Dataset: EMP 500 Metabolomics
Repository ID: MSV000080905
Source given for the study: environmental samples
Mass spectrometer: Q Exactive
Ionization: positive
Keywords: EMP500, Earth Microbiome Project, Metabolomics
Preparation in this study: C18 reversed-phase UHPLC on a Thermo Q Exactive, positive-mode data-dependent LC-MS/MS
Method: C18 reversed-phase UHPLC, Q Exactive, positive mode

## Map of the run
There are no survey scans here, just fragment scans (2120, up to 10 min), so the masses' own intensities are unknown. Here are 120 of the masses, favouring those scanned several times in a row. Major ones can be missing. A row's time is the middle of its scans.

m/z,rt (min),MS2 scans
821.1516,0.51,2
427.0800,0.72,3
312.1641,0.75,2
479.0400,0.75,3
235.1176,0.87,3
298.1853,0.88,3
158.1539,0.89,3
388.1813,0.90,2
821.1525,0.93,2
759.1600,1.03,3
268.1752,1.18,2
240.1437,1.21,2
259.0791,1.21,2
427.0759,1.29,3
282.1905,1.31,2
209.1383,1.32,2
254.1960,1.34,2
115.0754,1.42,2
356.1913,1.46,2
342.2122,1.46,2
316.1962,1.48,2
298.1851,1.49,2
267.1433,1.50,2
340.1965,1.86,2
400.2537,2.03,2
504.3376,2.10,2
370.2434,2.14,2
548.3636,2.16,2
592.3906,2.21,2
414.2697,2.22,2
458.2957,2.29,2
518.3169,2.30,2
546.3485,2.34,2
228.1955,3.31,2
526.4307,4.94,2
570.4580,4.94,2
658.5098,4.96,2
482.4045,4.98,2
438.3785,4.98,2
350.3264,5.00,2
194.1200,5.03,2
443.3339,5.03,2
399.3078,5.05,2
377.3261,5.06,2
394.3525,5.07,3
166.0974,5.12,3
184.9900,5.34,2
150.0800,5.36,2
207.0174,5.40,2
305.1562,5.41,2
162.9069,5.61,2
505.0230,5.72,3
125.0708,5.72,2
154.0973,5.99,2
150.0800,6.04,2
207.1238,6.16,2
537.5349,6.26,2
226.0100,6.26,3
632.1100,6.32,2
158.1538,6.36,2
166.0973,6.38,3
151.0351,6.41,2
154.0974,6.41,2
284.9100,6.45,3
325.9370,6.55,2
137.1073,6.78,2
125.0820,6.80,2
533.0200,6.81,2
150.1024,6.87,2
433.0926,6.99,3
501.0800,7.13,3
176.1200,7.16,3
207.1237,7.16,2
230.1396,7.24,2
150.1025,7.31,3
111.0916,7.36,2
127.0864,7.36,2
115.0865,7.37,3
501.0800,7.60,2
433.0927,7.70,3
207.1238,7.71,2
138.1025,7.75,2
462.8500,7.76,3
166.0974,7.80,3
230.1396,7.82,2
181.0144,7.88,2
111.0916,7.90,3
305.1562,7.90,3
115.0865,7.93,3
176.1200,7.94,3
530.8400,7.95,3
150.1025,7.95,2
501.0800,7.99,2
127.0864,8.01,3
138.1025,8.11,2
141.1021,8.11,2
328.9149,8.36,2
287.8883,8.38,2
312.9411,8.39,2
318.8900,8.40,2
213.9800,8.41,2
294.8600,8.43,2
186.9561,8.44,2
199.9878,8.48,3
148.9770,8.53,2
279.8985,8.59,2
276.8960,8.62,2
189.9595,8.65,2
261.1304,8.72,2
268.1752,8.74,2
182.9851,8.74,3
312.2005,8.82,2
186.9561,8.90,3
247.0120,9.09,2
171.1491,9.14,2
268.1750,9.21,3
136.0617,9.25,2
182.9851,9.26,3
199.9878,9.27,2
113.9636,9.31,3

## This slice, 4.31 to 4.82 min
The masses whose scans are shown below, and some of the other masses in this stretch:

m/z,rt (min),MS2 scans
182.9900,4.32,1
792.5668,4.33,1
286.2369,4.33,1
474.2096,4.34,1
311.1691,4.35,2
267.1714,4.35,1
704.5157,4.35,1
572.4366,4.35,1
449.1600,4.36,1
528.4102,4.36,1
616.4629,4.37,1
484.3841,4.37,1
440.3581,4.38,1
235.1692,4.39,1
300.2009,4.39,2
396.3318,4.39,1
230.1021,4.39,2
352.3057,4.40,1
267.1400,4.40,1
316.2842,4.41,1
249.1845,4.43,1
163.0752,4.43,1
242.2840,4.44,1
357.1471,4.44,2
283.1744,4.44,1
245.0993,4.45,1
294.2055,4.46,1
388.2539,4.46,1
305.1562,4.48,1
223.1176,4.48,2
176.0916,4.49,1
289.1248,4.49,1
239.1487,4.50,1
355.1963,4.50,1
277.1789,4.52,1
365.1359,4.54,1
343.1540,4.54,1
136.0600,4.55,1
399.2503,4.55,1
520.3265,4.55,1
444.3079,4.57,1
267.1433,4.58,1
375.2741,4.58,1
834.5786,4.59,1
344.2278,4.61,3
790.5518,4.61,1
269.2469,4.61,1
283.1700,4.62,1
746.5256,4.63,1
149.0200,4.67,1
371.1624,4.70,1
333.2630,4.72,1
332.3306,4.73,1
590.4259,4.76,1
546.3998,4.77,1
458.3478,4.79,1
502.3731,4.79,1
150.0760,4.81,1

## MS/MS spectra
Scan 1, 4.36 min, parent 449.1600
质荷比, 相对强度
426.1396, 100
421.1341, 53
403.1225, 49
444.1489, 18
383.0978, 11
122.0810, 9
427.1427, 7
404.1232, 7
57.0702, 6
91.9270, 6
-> Low-mass fragments fit 122.0810 C4H12NO3+, 57.0702 C4H9+.

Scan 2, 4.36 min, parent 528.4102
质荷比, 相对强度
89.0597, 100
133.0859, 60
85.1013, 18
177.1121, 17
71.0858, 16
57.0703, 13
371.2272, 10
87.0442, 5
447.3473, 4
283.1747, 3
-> [M+NH4]+ of C26H54O9; probably CCCCCCCCCCOCCOCCOCCOCCOCCOCCOCCOCCO or a near isomer. Confidence 0.71. Class: Organooxygen compounds.
Annotated peaks: 371.2272 C16H35O9+ (C10H23N lost); 177.1121 C8H17O4+; 89.0597 C4H9O2+; 87.0442 C4H7O2+; 85.1013 C6H13+; 71.0858 C5H11+; 57.0703 C4H9+

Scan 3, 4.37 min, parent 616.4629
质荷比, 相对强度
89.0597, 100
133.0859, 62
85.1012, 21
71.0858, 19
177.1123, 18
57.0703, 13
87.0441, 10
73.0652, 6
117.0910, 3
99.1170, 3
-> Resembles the [M+NH4]+ spectrum of Polidocanol (CCCCCCCCCCCCOCCOCCOCCOCCOCCOCCOCCOCCOCCO, m/z 600.4681); the precursor differs by +O. Likely C30H62O11, observed as [M+NH4]+. Likely change: an extra oxygen (hydroxylated or oxidized form). The link is tentative.
Annotated peaks: 177.1123 C8H17O4+; 117.0910 C6H13O2+; 99.1170 C7H15+; 89.0597 C4H9O2+; 87.0441 C4H7O2+; 85.1012 C6H13+; 73.0652 C4H9O+; 71.0858 C5H11+; 57.0703 C4H9+

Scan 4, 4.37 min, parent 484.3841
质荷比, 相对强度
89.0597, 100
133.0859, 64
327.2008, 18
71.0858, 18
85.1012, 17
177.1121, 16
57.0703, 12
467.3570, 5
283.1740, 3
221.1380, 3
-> [M+NH4]+ of C24H50O8; a weak lead is CCCCCCCCCCOCCOCCOCCOCCOCCOCCOCCO or something close to it. Confidence 0.68. Class: Organooxygen compounds.
Annotated peaks: 467.3570 C24H51O8+ (NH3 lost); 327.2008 C14H31O8+ (C10H23N lost); 177.1121 C8H17O4+; 89.0597 C4H9O2+; 85.1012 C6H13+; 71.0858 C5H11+; 57.0703 C4H9+

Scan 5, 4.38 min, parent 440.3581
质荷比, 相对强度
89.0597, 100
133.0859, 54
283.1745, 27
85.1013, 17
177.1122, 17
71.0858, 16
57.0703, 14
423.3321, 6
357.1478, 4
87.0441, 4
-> [M+NH4]+ of C22H46O7; a weak lead is CCCCCCCCCCOCCOCCOCCOCCOCCOCCO or something close to it. Confidence 0.64. Class: Organooxygen compounds.
Annotated peaks: 423.3321 C22H47O7+ (NH3 lost); 283.1745 C12H27O7+ (C10H23N lost); 177.1122 C8H17O4+; 89.0597 C4H9O2+; 85.1013 C6H13+; 71.0858 C5H11+; 57.0703 C4H9+

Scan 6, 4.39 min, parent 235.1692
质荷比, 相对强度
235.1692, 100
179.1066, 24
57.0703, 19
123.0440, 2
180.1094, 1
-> Likely 3,5-Ditert-butyl-4-hydroxybenzaldehyde, CC(C)(C)c1cc(C=O)cc(C(C)(C)C)c1O (C15H22O2, [M+H]+). Confidence 0.88.
Structure candidates for C15H22O2 [M+H]+, most likely first: 3,5-Ditert-butyl-4-hydroxybenzaldehyde, CC(C)(C)c1cc(C=O)cc(C(C)(C)C)c1O, p=0.88; 3,5-Di-tert-butylsalicylaldehyde, CC(C)(C)c1cc(C=O)c(O)c(C(C)(C)C)c1, p=0.06; none of these, p=0.06
Annotated peaks: 235.1692 C15H23O2+ precursor; 179.1066 C11H15O2+ (piece *c1cc(C=O)cc(C(C)(C)C)c1O); 123.0440 C7H7O2+ (C8H16 lost); 57.0703 C4H9+ (piece *C(C)(C)C)

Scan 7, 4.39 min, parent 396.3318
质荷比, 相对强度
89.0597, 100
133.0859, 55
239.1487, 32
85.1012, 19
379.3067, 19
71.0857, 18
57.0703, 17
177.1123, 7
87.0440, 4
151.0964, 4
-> [M+NH4]+ of C20H42O6; a weak lead is 2-[2-[2-[2-(2-decoxyethoxy)ethoxy]ethoxy]ethoxy]ethanol, CCCCCCCCCCOCCOCCOCCOCCOCCO or something close to it. Confidence 0.53. Class: Organooxygen compounds.
Annotated peaks: 379.3067 C20H43O6+ (NH3 lost); 239.1487 C10H23O6+ (C10H23N lost); 177.1123 C8H17O4+; 89.0597 C4H9O2+; 85.1012 C6H13+; 71.0857 C5H11+; 57.0703 C4H9+

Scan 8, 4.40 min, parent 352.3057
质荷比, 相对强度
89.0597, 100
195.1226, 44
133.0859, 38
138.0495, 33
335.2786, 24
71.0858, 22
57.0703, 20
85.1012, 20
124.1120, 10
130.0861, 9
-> Likely formula C18H38O5 ([M+NH4]+, ion C18H42NO5+). Confidence 0.95. Class: Organooxygen compounds.
Structure candidates for C18H38O5 [M+NH4]+, most likely first: 2-[2-[2-(2-decoxyethoxy)ethoxy]ethoxy]ethanol, CCCCCCCCCCOCCOCCOCCOCCO, p=0.37; 2-[2-[2-[2-(8-methylnonoxy)ethoxy]ethoxy]ethoxy]ethanol, CC(C)CCCCCCCOCCOCCOCCOCCO, p=0.05; none of these, p=0.58
Annotated peaks: 335.2786 C18H39O5+ (NH3 lost); 195.1226 C8H19O5+ (C10H23N lost); 85.1012 C6H13+; 71.0858 C5H11+; 57.0703 C4H9+

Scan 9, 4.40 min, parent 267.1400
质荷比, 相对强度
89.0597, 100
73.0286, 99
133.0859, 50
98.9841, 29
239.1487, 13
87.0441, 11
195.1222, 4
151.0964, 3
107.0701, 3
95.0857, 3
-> Low-mass fragments fit 89.0597 C4H9O2+, 87.0441 C4H7O2+, 73.0286 C3H5O2+.

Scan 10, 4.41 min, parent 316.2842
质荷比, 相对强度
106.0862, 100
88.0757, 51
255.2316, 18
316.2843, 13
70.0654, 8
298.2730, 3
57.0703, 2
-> [M+H]+ of C18H37NO3; probably N,N-bis(2-hydroxyethyl)tetradecanamide, CCCCCCCCCCCCCC(=O)N(CCO)CCO or a near isomer. Confidence 0.73.
Annotated peaks: 316.2843 C18H38NO3+ precursor; 255.2316 C16H31O2+ (C2H7NO lost); 106.0862 C4H12NO2+; 88.0757 C4H10NO+; 70.0654 C4H8N+

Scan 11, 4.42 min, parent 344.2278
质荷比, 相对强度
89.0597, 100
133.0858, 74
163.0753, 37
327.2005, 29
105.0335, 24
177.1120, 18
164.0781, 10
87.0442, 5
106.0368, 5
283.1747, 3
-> heptaethylene glycol, OCCOCCOCCOCCOCCOCCOCCO or a close isomer (C14H30O8, [M+NH4]+). Confidence 0.97. Class: Organooxygen compounds.
Structure candidates for C14H30O8 [M+NH4]+, most likely first: heptaethylene glycol, OCCOCCOCCOCCOCCOCCOCCO, p=0.44; none of these, p=0.56
Annotated peaks: 327.2005 C14H31O8+ (NH3 lost); 177.1120 C8H17O4+; 163.0753 C10H11O2+; 105.0335 C7H5O+; 89.0597 C4H9O2+; 87.0442 C4H7O2+

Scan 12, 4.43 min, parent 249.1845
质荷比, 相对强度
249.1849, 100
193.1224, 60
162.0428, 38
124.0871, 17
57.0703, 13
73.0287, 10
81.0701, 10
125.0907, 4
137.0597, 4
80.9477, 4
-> [M+H]+ of C16H24O2; best candidate, uncertain: 3',5'-Bis(tert-butyl)-4'-hydroxyacetophenone, CC(=O)c1cc(C(C)(C)C)c(O)c(C(C)(C)C)c1. Confidence 0.68.
Structure candidates for C16H24O2 [M+H]+, most likely first: 3',5'-Bis(tert-butyl)-4'-hydroxyacetophenone, CC(=O)c1cc(C(C)(C)C)c(O)c(C(C)(C)C)c1, p=0.68; methyl 3,5-ditert-butylbenzoate, COC(=O)c1cc(C(C)(C)C)cc(C(C)(C)C)c1, p=0.06; 3,5-ditert-butyl-2-methoxybenzaldehyde, COc1c(C=O)cc(C(C)(C)C)cc1C(C)(C)C, p=0.04; none of these, p=0.22
Annotated peaks: 249.1849 C16H25O2+ precursor; 193.1224 C12H17O2+ (C4H8 lost); 137.0597 C8H9O2+ (C8H16 lost); 81.0701 C6H9+ (C10H16O2 lost); 73.0287 C3H5O2+ (C13H20 lost); 57.0703 C4H9+ (C12H16O2 lost)

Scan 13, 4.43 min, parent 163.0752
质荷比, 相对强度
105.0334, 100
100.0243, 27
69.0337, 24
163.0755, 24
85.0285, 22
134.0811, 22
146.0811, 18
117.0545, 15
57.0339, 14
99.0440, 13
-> Likely formula C10H10O2 ([M+H]+, ion C10H11O2+). This scan alone may not settle the call. Confidence 0.77.
Structure candidates for C10H10O2 [M+H]+, most likely first: Benzoylacetone, CC(=O)CC(=O)c1ccccc1, p=0.22; Allyl benzoate, C=CCOC(=O)c1ccccc1, p=0.15; 1-(7-methoxycyclohepta-1,3,4,6-tetraen-1-yl)ethanone, COC1=CC=C=CC=C1C(C)=O, p=0.11; none of these, p=0.52
Annotated peaks: 163.0755 C10H11O2+ precursor; 105.0334 C7H5O+ (C3H6O lost); 99.0440 C5H7O2+ (C5H4 lost); 85.0285 C4H5O2+ (C6H6 lost); 69.0337 C4H5O+ (C6H6O lost); 57.0339 C3H5O+ (C7H6O lost)

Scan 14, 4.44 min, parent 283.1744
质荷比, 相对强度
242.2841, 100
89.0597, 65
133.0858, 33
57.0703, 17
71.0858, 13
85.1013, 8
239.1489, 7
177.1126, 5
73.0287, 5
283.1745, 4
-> Likely Hexaethylene glycol, OCCOCCOCCOCCOCCOCCO (C12H26O7, [M+H]+). Confidence 0.86. Class: Organooxygen compounds.
Structure candidates for C12H26O7 [M+H]+, most likely first: Hexaethylene glycol, OCCOCCOCCOCCOCCOCCO, p=0.86; none of these, p=0.14
Annotated peaks: 283.1745 C12H27O7+ precursor; 239.1489 C10H23O6+ (C2H4O lost); 177.1126 C8H17O4+ (piece *CCOCCOCCOCCO); 89.0597 C4H9O2+ (piece *CCOCCO); 85.1013 C6H13+ (C6H14O7 lost); 73.0287 C3H5O2+; 71.0858 C5H11+; 57.0703 C4H9+

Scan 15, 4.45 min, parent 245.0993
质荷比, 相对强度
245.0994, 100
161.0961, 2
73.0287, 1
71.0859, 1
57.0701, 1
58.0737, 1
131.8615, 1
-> Ion formula C9H18NaO6+; adduct and structure open. Confidence 0.97. Class: Carboxylic acids and derivatives. This ion alone may not settle the call.
Annotated peaks: 245.0994 C9H18NaO6+ precursor; 73.0287 C3H5O2+ (C6H13NaO4 lost); 71.0859 C5H11+ (C4H7NaO6 lost); 57.0701 C4H9+ (C5H9NaO6 lost)

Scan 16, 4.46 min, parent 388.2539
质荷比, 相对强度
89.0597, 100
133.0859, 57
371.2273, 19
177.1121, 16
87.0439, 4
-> Octaethylene glycol, OCCOCCOCCOCCOCCOCCOCCOCCO; C16H34O9, [M+NH4]+. No standard was run. Confidence 0.91. Class: Organooxygen compounds.
Structure candidates for C16H34O9 [M+NH4]+, most likely first: Octaethylene glycol, OCCOCCOCCOCCOCCOCCOCCOCCO, p=0.91; none of these, p=0.09
Annotated peaks: 371.2273 C16H35O9+ (NH3 lost); 177.1121 C8H17O4+ (piece *CCOCCOCCOCCO); 89.0597 C4H9O2+ (piece *CCOCCO); 87.0439 C4H7O2+

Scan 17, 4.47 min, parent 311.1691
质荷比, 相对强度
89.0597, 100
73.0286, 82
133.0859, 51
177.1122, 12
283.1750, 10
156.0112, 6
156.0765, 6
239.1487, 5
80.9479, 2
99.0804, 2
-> Likely formula C13H26O8 ([M+H]+, ion C13H27O8+). Confidence 0.98. Class: Carboxylic acids and derivatives.
Structure candidates for C13H26O8 [M+H]+, most likely first: O=COCCOCCOCCOCCOCCOCCO, p=0.58; O=C(O)CCOCCOCCOCCOCCOCCO, p=0.03; none of these, p=0.39
Annotated peaks: 283.1750 C12H27O7+ (CO lost); 239.1487 C10H23O6+ (C3H4O2 lost); 177.1122 C8H17O4+ (C5H10O4 lost); 89.0597 C4H9O2+; 73.0286 C3H5O2+

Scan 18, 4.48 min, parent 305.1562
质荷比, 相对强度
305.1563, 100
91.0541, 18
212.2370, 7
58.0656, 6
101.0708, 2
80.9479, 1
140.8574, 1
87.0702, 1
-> Likely Hexaethylene glycol, OCCOCCOCCOCCOCCOCCO (C12H26O7, [M+Na]+). Confidence 0.83. Class: Organooxygen compounds. This ion alone may not settle the call.
Annotated peaks: 305.1563 C12H26NaO7+ precursor; 91.0541 C7H7+

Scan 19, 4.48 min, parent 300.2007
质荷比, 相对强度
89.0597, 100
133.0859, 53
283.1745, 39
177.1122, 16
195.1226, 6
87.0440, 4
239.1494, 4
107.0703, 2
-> Hexaethylene glycol, OCCOCCOCCOCCOCCOCCO; C12H26O7, [M+NH4]+. No standard was run. Confidence 0.95. Class: Organooxygen compounds.
Structure candidates for C12H26O7 [M+NH4]+, most likely first: Hexaethylene glycol, OCCOCCOCCOCCOCCOCCO, p=0.95; none of these, p=0.05
Annotated peaks: 283.1745 C12H27O7+ (NH3 lost); 195.1226 C8H19O5+ (piece *OCCOCCOCCOCCO); 89.0597 C4H9O2+ (piece *CCOCCO); 87.0440 C4H7O2+

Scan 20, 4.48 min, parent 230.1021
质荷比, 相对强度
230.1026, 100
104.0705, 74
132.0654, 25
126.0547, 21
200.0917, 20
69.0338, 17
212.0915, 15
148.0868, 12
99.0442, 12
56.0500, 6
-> Ion formula C10H16NO5+; adduct and structure open. Confidence 0.99.
Annotated peaks: 230.1026 C10H16NO5+ precursor; 212.0915 C10H14NO4+ (H2O lost); 200.0917 C9H14NO4+ (CH2O lost); 132.0654 C5H10NO3+ (C5H6O2 lost); 126.0547 C6H8NO2+ (C4H8O3 lost); 104.0705 C4H10NO2+ (C6H6O3 lost); 99.0442 C5H7O2+ (C5H9NO3 lost); 69.0338 C4H5O+ (C6H11NO4 lost); 56.0500 C3H6N+ (C7H10O5 lost)

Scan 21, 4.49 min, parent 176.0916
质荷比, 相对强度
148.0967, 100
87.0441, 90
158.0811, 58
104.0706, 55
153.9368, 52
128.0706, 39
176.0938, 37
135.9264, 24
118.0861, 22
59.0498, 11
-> Ion formula C7H14NO4+; adduct and structure open. Confidence 0.95.
Annotated peaks: 176.0938 C7H14NO4+ precursor; 158.0811 C7H12NO3+ (H2O lost); 148.0967 C6H14NO3+ (CO lost); 128.0706 C6H10NO2+ (CH4O2 lost); 118.0861 C5H12NO2+ (C2H2O2 lost); 104.0706 C4H10NO2+ (C3H4O2 lost); 87.0441 C4H7O2+ (C3H7NO2 lost); 59.0498 C3H7O+ (C4H7NO3 lost)

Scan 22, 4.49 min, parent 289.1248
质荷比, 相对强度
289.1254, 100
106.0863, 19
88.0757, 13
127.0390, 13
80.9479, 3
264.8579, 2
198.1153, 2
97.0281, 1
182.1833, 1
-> Ion formula probably C11H22NaO7+. This ion alone may not settle the call.

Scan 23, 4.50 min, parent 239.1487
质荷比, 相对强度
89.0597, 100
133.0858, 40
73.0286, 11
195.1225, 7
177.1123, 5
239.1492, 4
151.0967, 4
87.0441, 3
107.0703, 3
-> Ion formula C10H23O6+; adduct and structure open. Confidence 1.00. Class: Organooxygen compounds. May be an in-source fragment.
Annotated peaks: 239.1492 C10H23O6+ precursor; 195.1225 C8H19O5+ (C2H4O lost); 177.1123 C8H17O4+ (C2H6O2 lost); 89.0597 C4H9O2+ (C6H14O4 lost); 73.0286 C3H5O2+

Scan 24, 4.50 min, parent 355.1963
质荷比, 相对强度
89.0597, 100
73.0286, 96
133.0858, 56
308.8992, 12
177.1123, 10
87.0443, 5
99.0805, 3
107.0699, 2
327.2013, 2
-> Likely formula C15H30O9 ([M+H]+, ion C15H31O9+). Confidence 0.98. Class: Carboxylic acids and derivatives.
Structure candidates for C15H30O9 [M+H]+, most likely first: O=COCCOCCOCCOCCOCCOCCOCCO (in silico), p=0.22; none of these, p=0.78
Annotated peaks: 177.1123 C8H17O4+ (C7H14O5 lost); 89.0597 C4H9O2+; 87.0443 C4H7O2+; 73.0286 C3H5O2+

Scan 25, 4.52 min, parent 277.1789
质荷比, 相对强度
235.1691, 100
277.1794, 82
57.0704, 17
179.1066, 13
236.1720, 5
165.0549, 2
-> [M+H]+ of C17H24O3; a weak lead is (2,6-ditert-butyl-4-formylphenyl) acetate, CC(=O)Oc1c(C(C)(C)C)cc(C=O)cc1C(C)(C)C or something close to it. Confidence 0.50.
Structure candidates for C17H24O3 [M+H]+, most likely first: (2,6-ditert-butyl-4-formylphenyl) acetate, CC(=O)Oc1c(C(C)(C)C)cc(C=O)cc1C(C)(C)C, p=0.27; (2,4-ditert-butyl-6-formylphenyl) acetate, CC(=O)Oc1c(C=O)cc(C(C)(C)C)cc1C(C)(C)C, p=0.05; (3,6-ditert-butyl-2-formylphenyl) acetate, CC(=O)Oc1c(C(C)(C)C)ccc(C(C)(C)C)c1C=O, p=0.03; CC(=O)OC=C1C=C(C(C)(C)C)C(=O)C(C(C)(C)C)=C1, p=0.03; none of these, p=0.62
Annotated peaks: 277.1794 C17H25O3+ precursor; 235.1691 C15H23O2+ (C2H2O lost); 179.1066 C11H15O2+ (C6H10O lost); 57.0704 C4H9+

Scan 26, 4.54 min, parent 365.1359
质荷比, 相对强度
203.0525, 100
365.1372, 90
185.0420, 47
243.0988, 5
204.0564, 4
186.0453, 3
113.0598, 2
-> Ion formula probably C20H22NaO5+. This scan alone may not settle the call.

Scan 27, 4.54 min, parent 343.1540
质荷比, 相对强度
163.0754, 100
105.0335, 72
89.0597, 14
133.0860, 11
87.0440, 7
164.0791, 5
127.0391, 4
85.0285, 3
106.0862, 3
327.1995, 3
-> [M+H]+ of C20H22O5; best candidate, uncertain: Di(propylene glycol) dibenzoate, CC(COCC(C)OC(=O)c1ccccc1)OC(=O)c1ccccc1. Confidence 0.59. Class: Benzene and substituted derivatives.
Structure candidates for C20H22O5 [M+H]+, most likely first: Di(propylene glycol) dibenzoate, CC(COCC(C)OC(=O)c1ccccc1)OC(=O)c1ccccc1, p=0.59; 2-(2-benzoyloxypropoxy)propyl benzoate, CC(COC(=O)c1ccccc1)OCC(C)OC(=O)c1ccccc1, p=0.11; 3-(3-benzoyloxypropoxy)propyl benzoate, O=C(OCCCOCCCOC(=O)c1ccccc1)c1ccccc1, p=0.10; 2-(1-benzoyloxypropan-2-yloxy)propyl benzoate, CC(COC(=O)c1ccccc1)OC(C)COC(=O)c1ccccc1, p=0.09; none of these, p=0.11
Annotated peaks: 163.0754 C10H11O2+ (C10H12O3 lost); 105.0335 C7H5O+; 87.0440 C4H7O2+

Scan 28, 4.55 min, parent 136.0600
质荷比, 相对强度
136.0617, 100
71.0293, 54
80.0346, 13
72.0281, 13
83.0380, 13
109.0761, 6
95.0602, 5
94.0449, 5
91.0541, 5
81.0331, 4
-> Unassigned.

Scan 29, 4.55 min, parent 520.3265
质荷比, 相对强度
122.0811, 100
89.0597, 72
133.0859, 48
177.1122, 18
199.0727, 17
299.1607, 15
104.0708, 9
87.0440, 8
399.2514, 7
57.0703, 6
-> Low-mass fragments fit 122.0811 C4H12NO3+, 104.0708 C4H10NO2+, 89.0597 C4H9O2+, 87.0440 C4H7O2+, 57.0703 C4H9+. Formula candidates: C27H47NNaO7+ 0.09.

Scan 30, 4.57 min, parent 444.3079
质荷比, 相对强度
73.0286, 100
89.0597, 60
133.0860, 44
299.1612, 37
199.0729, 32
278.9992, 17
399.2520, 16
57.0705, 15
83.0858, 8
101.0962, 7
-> Likely formula C20H43O7P ([M+NH4]+, ion C20H47NO7P+). This scan alone may not settle the call. Confidence 0.79.
Annotated peaks: 399.2520 C18H40O7P+ (C2H7N lost); 299.1612 C12H28O6P+ (C8H19NO lost); 199.0729 C6H16O5P+; 101.0962 C6H13O+; 89.0597 C4H9O2+; 83.0858 C6H11+; 73.0286 C3H5O2+; 57.0705 C4H9+

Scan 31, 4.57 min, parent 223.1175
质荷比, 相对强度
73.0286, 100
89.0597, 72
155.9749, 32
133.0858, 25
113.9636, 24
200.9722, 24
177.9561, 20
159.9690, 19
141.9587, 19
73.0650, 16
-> [M+H]+ of C9H18O6; best candidate, uncertain: 2-[2-[2-(2-hydroxyethoxy)ethoxy]ethoxy]ethyl formate, O=COCCOCCOCCOCCO. Confidence 0.50. Class: Carboxylic acids and derivatives.
Structure candidates for C9H18O6 [M+H]+, most likely first: 2-[2-[2-(2-hydroxyethoxy)ethoxy]ethoxy]ethyl formate, O=COCCOCCOCCOCCO, p=0.50; none of these, p=0.50
Annotated peaks: 89.0597 C4H9O2+ (C5H10O4 lost); 73.0650 C4H9O+ (C5H10O5 lost); 73.0286 C3H5O2+ (C6H14O4 lost)

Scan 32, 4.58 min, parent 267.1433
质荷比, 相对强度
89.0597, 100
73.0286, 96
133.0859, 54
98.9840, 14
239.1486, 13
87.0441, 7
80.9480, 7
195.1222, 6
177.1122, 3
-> Likely formula C11H22O7 ([M+H]+, ion C11H23O7+). Confidence 0.98. Class: Carboxylic acids and derivatives.
Structure candidates for C11H22O7 [M+H]+, most likely first: O=COCCOCCOCCOCCOCCO (in silico), p=0.21; none of these, p=0.79
Annotated peaks: 239.1486 C10H23O6+ (CO lost); 195.1222 C8H19O5+ (C3H4O2 lost); 89.0597 C4H9O2+ (C7H14O5 lost); 87.0441 C4H7O2+ (C7H16O5 lost); 73.0286 C3H5O2+ (C8H18O5 lost)

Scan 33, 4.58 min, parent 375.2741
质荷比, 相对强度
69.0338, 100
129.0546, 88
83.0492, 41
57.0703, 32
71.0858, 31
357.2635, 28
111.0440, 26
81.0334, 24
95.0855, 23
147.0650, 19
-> Ion formula C20H39O6+; adduct and structure open. Confidence 1.00. Class: Fatty Acyls.
Annotated peaks: 357.2635 C20H37O5+ (H2O lost); 147.0650 C6H11O4+; 129.0546 C6H9O3+; 111.0440 C6H7O2+; 95.0855 C7H11+; 83.0492 C5H7O+; 81.0334 C5H5O+; 71.0858 C5H11+; 69.0338 C4H5O+; 57.0703 C4H9+

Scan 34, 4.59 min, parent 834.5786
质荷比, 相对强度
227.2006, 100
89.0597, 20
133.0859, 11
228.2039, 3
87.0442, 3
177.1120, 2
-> [M+NH4]+ of C40H80O16; probably CCCCCCCCCCCC(=O)OCCOCCOCCOCCOCCOCCOCCOCCOCCOCCOCCOCCOCCOCCO or a near isomer. Confidence 0.75. Class: Fatty Acyls.
Annotated peaks: 227.2006 C14H27O2+; 89.0597 C4H9O2+

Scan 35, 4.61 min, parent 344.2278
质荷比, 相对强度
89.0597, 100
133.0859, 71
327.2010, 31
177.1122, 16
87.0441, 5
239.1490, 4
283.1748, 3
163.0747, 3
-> heptaethylene glycol, OCCOCCOCCOCCOCCOCCOCCO; C14H30O8, [M+NH4]+. No standard was run. Confidence 0.96.
Structure candidates for C14H30O8 [M+NH4]+, most likely first: heptaethylene glycol, OCCOCCOCCOCCOCCOCCOCCO, p=0.96; none of these, p=0.04
Annotated peaks: 327.2010 C14H31O8+ (NH3 lost); 177.1122 C8H17O4+ (piece *CCOCCOCCOCCO); 89.0597 C4H9O2+ (piece *CCOCCO); 87.0441 C4H7O2+

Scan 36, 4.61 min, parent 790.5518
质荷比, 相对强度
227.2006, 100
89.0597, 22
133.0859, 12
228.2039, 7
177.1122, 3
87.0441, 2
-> [M+NH4]+ of C38H76O15; probably CCCCCCCCCCCC(=O)OCCOCCOCCOCCOCCOCCOCCOCCOCCOCCOCCOCCOCCO or a near isomer. Confidence 0.73.
Annotated peaks: 227.2006 C14H27O2+; 89.0597 C4H9O2+

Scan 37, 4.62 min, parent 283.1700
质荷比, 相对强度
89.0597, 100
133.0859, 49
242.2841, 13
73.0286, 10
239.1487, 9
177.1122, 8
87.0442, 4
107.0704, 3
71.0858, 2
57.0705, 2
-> Low-mass fragments fit 89.0597 C4H9O2+, 73.0286 C3H5O2+.

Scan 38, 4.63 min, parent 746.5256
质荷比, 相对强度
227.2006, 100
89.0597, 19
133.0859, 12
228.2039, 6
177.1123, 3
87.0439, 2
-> [M+NH4]+ of C36H72O14; probably CCCCCCCCCCCC(=O)OCCOCCOCCOCCOCCOCCOCCOCCOCCOCCOCCOCCO or a near isomer. Confidence 0.71. Class: Fatty Acyls.
Annotated peaks: 227.2006 C14H27O2+; 89.0597 C4H9O2+

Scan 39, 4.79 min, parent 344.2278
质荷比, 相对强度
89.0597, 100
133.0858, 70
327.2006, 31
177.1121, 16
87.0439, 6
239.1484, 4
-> heptaethylene glycol, OCCOCCOCCOCCOCCOCCOCCO; C14H30O8, [M+NH4]+. No standard was run. Confidence 0.96. Class: Organooxygen compounds.
Structure candidates for C14H30O8 [M+NH4]+, most likely first: heptaethylene glycol, OCCOCCOCCOCCOCCOCCOCCO, p=0.96; none of these, p=0.04
Annotated peaks: 327.2006 C14H31O8+ (NH3 lost); 177.1121 C8H17O4+ (piece *CCOCCOCCOCCO); 89.0597 C4H9O2+ (piece *CCOCCO); 87.0439 C4H7O2+

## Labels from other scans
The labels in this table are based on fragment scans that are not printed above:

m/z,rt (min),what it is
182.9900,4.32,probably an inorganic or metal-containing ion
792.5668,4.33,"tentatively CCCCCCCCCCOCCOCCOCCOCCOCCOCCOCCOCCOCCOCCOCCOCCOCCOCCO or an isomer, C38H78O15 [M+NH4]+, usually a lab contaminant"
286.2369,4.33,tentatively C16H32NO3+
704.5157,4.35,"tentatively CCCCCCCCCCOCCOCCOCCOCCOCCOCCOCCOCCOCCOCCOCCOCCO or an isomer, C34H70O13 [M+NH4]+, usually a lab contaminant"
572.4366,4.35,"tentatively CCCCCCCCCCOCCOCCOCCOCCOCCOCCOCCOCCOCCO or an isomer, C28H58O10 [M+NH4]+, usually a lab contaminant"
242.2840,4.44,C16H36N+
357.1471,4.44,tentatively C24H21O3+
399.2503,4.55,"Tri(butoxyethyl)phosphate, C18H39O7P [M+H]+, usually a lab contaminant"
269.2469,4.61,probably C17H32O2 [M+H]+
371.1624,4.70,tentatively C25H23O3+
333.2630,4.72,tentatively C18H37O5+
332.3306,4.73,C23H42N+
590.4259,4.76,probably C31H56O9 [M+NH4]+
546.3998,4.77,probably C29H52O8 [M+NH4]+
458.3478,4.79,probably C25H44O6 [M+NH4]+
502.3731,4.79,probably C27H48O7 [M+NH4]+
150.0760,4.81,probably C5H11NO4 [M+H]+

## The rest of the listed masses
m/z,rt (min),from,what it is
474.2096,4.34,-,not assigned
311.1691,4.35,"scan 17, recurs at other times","probably C13H26O8 [M+H]+ (perhaps background, or a peak's tail)"
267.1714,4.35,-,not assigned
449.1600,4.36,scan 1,not assigned
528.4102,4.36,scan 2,"likely CCCCCCCCCCOCCOCCOCCOCCOCCOCCOCCOCCO or an isomer, C26H54O9 [M+NH4]+, usually a lab contaminant"
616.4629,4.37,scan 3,"probably C30H62O11 [M+NH4]+, in a PEG-type series, so probably a contaminant"
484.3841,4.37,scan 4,"tentatively CCCCCCCCCCOCCOCCOCCOCCOCCOCCOCCO or an isomer, C24H50O8 [M+NH4]+, usually a lab contaminant"
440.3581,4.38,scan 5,"tentatively CCCCCCCCCCOCCOCCOCCOCCOCCOCCO or an isomer, C22H46O7 [M+NH4]+, usually a lab contaminant"
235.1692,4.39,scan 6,"likely 3,5-Ditert-butyl-4-hydroxybenzaldehyde, C15H22O2 [M+H]+, usually a lab contaminant"
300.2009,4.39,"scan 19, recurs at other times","Hexaethylene glycol, C12H26O7 [M+NH4]+, usually a lab contaminant (perhaps background, or a peak's tail)"
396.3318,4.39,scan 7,"tentatively 2-[2-[2-[2-(2-decoxyethoxy)ethoxy]ethoxy]ethoxy]ethanol or an isomer, C20H42O6 [M+NH4]+, usually a lab contaminant"
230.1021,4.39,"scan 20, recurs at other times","C10H16NO5+ (perhaps background, or a peak's tail)"
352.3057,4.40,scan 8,"probably C18H38O5 [M+NH4]+, in a PEG-type series, so probably a contaminant"
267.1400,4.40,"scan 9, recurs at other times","not assigned (perhaps background, or a peak's tail)"
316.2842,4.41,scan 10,"likely N,N-bis(2-hydroxyethyl)tetradecanamide or an isomer, C18H37NO3 [M+H]+, usually a lab contaminant"
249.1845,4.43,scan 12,"tentatively 3',5'-Bis(tert-butyl)-4'-hydroxyacetophenone, C16H24O2 [M+H]+, usually a lab contaminant"
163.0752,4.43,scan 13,probably C10H10O2 [M+H]+
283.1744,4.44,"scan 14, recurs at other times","likely Hexaethylene glycol, C12H26O7 [M+H]+, usually a lab contaminant (perhaps background, or a peak's tail)"
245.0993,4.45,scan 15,probably C9H18NaO6+
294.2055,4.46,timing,"probably [M+NH4]+ of the molecule that gives 277.1789 (tentatively (2,6-ditert-butyl-4-formylphenyl) acetate or an isomer), usually a lab contaminant"
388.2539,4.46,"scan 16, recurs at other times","Octaethylene glycol, C16H34O9 [M+NH4]+, usually a lab contaminant (perhaps background, or a peak's tail)"
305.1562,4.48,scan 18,"likely Hexaethylene glycol, C12H26O7 [M+Na]+, usually a lab contaminant"
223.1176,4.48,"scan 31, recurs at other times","tentatively 2-[2-[2-(2-hydroxyethoxy)ethoxy]ethoxy]ethyl formate, C9H18O6 [M+H]+, usually a lab contaminant (perhaps background, or a peak's tail)"
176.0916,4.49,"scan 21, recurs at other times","C7H14NO4+ (perhaps background, or a peak's tail)"
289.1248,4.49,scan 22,tentatively C11H22NaO7+
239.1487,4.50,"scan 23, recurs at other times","C10H23O6+ (perhaps background, or a peak's tail)"
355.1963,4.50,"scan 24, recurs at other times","probably C15H30O9 [M+H]+ (perhaps background, or a peak's tail)"
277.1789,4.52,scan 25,"tentatively (2,6-ditert-butyl-4-formylphenyl) acetate or an isomer, C17H24O3 [M+H]+, usually a lab contaminant"
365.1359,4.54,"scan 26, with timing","probably [M+Na]+ of the molecule that gives 343.1540 (tentatively Di(propylene glycol) dibenzoate), usually a lab contaminant"
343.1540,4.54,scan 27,"tentatively Di(propylene glycol) dibenzoate, C20H22O5 [M+H]+, usually a lab contaminant"
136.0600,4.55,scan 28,not assigned
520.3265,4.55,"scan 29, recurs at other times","not assigned (perhaps background, or a peak's tail)"
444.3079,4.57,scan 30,probably C20H43O7P [M+NH4]+
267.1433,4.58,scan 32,probably C11H22O7 [M+H]+
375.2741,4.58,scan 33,C20H39O6+
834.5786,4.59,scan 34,"likely CCCCCCCCCCCC(=O)OCCOCCOCCOCCOCCOCCOCCOCCOCCOCCOCCOCCOCCOCCO or an isomer, C40H80O16 [M+NH4]+, usually a lab contaminant"
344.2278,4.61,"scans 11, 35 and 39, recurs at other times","heptaethylene glycol or an isomer, C14H30O8 [M+NH4]+, usually a lab contaminant (perhaps background, or a peak's tail)"
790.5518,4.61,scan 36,"likely CCCCCCCCCCCC(=O)OCCOCCOCCOCCOCCOCCOCCOCCOCCOCCOCCOCCOCCO or an isomer, C38H76O15 [M+NH4]+, usually a lab contaminant"
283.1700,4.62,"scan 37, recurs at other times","not assigned (perhaps background, or a peak's tail)"
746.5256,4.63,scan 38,"likely CCCCCCCCCCCC(=O)OCCOCCOCCOCCOCCOCCOCCOCCOCCOCCOCCOCCO or an isomer, C36H72O14 [M+NH4]+, usually a lab contaminant"
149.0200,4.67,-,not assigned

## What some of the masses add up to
- At 4.52 min, 2 masses probably come from one molecule, tentatively (2,6-ditert-butyl-4-formylphenyl) acetate or an isomer (C17H24O3), usually a lab contaminant: 277.1789 [M+H]+ and 294.2055 [M+NH4]+.
- At 4.54 min, 2 masses probably come from one molecule, tentatively Di(propylene glycol) dibenzoate (C20H22O5), usually a lab contaminant: 343.1540 [M+H]+ and 365.1359 [M+Na]+.